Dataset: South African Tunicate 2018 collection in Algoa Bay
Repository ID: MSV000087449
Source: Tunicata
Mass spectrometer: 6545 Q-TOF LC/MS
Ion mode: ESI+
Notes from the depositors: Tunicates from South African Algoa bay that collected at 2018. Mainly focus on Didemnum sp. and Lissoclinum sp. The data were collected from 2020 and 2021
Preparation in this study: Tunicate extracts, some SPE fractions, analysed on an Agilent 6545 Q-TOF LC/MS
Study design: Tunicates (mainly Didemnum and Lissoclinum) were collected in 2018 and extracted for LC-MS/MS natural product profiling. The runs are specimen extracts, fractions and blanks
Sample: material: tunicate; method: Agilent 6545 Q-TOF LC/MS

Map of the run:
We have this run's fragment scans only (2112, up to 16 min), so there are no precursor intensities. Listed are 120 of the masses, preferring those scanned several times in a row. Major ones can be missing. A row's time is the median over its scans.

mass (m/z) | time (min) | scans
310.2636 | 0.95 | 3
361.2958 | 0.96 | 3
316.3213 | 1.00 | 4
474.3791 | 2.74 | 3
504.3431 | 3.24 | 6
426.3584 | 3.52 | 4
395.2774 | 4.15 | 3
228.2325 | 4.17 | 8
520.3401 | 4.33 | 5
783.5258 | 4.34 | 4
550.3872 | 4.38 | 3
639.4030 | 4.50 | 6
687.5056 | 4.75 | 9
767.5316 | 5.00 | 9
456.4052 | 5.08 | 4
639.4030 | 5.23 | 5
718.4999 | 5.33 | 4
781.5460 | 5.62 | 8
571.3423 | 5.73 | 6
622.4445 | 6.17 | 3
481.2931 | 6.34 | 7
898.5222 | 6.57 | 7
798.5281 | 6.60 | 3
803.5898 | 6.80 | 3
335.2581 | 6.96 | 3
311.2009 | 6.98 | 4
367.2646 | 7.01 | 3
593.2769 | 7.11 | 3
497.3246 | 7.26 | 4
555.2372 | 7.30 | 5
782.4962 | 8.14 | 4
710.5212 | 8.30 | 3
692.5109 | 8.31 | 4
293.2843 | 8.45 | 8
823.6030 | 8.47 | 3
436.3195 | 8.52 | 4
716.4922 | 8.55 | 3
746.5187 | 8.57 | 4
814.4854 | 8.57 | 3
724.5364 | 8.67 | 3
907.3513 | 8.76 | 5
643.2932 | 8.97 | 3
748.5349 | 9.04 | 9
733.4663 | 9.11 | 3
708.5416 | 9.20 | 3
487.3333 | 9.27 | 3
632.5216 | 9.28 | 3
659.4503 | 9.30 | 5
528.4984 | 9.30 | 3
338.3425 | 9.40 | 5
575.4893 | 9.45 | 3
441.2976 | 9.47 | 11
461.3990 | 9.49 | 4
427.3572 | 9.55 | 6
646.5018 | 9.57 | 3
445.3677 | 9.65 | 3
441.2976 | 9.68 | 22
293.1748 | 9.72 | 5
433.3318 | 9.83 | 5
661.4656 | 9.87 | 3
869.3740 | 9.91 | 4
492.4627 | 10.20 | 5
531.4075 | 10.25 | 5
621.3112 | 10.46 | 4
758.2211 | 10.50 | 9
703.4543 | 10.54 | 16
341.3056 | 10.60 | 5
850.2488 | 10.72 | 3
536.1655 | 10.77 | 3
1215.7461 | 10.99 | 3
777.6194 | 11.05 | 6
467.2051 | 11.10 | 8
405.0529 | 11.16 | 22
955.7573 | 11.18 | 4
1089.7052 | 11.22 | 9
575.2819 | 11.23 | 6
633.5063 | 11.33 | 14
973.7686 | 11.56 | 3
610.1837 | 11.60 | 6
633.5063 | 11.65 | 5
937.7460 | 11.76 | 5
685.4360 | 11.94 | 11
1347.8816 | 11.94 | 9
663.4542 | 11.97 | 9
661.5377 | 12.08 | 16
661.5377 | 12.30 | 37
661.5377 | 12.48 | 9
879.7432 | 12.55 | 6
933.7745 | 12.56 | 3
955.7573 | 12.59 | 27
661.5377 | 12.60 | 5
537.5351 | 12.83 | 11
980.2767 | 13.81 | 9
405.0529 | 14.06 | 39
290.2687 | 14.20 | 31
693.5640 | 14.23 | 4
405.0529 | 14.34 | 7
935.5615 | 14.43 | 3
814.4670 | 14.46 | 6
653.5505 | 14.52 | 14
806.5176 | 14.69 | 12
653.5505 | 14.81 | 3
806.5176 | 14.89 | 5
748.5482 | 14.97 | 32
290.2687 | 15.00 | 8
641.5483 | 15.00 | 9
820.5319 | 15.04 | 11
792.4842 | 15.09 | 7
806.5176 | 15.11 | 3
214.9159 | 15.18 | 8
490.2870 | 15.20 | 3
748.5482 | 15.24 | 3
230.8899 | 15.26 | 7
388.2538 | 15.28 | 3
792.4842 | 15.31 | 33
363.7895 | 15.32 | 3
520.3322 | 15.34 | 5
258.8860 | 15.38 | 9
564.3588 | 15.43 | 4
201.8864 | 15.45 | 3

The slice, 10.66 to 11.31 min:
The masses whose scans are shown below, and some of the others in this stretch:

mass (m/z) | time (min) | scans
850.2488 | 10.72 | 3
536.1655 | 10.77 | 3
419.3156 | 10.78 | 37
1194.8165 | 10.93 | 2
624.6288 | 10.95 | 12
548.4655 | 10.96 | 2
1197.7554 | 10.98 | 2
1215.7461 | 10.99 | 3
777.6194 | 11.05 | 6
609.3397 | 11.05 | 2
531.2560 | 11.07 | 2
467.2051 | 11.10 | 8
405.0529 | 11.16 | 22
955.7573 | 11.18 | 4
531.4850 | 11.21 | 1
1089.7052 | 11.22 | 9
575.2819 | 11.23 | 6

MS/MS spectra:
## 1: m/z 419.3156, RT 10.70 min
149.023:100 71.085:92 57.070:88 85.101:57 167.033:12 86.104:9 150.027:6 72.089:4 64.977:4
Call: Formula only (level 4): C26H42O4, [M+H]+.

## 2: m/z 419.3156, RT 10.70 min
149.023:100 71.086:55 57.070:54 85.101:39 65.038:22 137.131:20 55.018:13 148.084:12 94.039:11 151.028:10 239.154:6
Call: C26H42O4, seen as [M+H]+. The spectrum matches Diisononyl phthalate, O(CCCCCCC(C)C)C(=O)c1ccccc1C(=O)OCCCCCCC(C)C (MSI level 2). Isomers are not excluded.

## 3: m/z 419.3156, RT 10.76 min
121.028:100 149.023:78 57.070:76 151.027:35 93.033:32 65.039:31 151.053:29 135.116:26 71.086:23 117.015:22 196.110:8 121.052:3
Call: C26H42O4, seen as [M+H]+. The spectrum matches Diisononyl phthalate, CC(C)CCCCCCOC(=O)c1ccccc1C(=O)OCCCCCCC(C)C (MSI level 2). Stereochemistry is not determined. (Benzenoids > Benzene and substituted derivatives)

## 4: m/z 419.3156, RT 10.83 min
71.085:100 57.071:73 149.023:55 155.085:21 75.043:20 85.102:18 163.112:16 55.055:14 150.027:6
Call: Level 4: C26H42O4 | [M+H]+.

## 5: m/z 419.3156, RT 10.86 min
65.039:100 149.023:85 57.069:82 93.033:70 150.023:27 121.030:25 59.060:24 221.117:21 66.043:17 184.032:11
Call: Level 3: C26H42O4 | [M+H]+ | Diisononyl phthalate or isomer | CC(C)CCCCCCOC(=O)c1ccccc1C(=O)OCCCCCCC(C)C. Class: Benzenoids / Benzene and substituted derivatives.

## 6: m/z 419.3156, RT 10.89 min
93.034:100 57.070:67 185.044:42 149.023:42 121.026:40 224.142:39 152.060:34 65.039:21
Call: Likely formula C26H42O4 ([M+H]+, ion C26H43O4+). (p = 0.96) Likely class: Benzene and substituted derivatives.

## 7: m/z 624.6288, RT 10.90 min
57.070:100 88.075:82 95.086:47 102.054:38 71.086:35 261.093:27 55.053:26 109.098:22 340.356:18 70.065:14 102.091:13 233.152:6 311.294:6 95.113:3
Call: Ion formula C40H82NO3+; adduct and structure open. (p = 0.99). Likely class: Fatty Acyls.
Ranked candidates for C40H81NO3 [M+H]+: 2-[2-hydroxyethyl(octadecyl)amino]ethyl octadecanoate, CCCCCCCCCCCCCCCCCCN(CCO)CCOC(=O)CCCCCCCCCCCCCCCCC: 0.48; other: 0.52

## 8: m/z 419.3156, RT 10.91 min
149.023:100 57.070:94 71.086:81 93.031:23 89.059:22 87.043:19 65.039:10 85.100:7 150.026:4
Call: [M+H]+ of Diisononyl phthalate (C26H42O4); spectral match. CC(C)CCCCCCOC(=O)c1ccccc1C(=O)OCCCCCCC(C)C Isomers are not excluded.

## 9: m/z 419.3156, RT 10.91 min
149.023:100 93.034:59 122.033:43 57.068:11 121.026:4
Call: Likely formula C26H42O4 ([M+H]+, ion C26H43O4+). (p = 0.95)

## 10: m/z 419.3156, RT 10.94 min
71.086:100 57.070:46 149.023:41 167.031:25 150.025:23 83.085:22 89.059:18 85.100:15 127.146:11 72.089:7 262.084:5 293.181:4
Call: Level 4: C26H42O4 | [M+H]+.

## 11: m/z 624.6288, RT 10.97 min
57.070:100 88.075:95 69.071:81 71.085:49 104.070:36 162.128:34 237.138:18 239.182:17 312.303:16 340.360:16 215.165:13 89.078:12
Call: Best ion formula, uncertain: C40H82NO3+. (p = 0.81)

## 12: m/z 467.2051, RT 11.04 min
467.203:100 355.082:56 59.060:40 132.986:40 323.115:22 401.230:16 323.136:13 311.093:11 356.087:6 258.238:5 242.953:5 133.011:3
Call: Best ion formula, uncertain: C25H32NaO7+. This scan alone may not settle the call.

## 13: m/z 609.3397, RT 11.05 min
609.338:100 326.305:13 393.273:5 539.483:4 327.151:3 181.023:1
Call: Best ion formula, uncertain: C34H50NaO8+. This scan alone may not settle the call.

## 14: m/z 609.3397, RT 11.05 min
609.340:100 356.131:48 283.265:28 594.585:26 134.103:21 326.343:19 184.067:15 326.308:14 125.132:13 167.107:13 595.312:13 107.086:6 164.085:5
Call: Best ion formula, uncertain: C34H50NaO8+. This scan alone may not settle the call. Much of the strong signal is not assigned to this ion.

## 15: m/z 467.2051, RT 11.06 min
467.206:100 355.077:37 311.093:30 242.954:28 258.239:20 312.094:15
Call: Best ion formula, uncertain: C25H32NaO7+. This scan alone may not settle the call. (p = 0.76)

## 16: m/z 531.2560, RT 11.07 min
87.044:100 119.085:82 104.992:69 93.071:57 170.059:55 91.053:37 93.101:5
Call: By mass alone: 91.053 C7H7+, 87.044 C4H7O2+. Possible markers: 91.053 (benzyl or tropylium).

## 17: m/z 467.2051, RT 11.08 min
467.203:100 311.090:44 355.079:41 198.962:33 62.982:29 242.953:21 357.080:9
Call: Best ion formula, uncertain: C25H32NaO7+. This scan alone may not settle the call.

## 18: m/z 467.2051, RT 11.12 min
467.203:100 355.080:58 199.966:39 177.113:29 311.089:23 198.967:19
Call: Best ion formula, uncertain: C25H32NaO7+. This scan alone may not settle the call. (p = 0.82)

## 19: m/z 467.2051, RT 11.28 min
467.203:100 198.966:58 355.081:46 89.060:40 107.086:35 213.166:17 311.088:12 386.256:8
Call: Best ion formula, uncertain: C25H32NaO7+. This scan alone may not settle the call.

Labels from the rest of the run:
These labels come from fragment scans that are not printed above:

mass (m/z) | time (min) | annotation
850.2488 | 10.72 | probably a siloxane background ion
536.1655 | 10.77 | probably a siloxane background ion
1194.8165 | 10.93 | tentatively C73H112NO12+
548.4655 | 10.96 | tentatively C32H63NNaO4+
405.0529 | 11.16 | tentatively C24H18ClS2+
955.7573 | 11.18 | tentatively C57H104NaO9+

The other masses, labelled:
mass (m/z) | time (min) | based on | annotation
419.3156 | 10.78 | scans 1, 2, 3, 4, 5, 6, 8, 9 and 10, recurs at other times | putatively Diisononyl phthalate or an isomer, C26H42O4 [M+H]+, usually a lab contaminant (perhaps background, or a peak's tail)
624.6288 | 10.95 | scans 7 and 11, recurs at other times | C40H82NO3+ (perhaps background, or a peak's tail)
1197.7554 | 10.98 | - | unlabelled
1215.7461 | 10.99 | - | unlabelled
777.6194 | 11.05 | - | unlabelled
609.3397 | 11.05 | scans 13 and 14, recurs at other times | tentatively C34H50NaO8+ (perhaps background, or a peak's tail)
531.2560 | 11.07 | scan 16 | unlabelled
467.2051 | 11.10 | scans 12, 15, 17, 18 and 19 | tentatively C25H32NaO7+
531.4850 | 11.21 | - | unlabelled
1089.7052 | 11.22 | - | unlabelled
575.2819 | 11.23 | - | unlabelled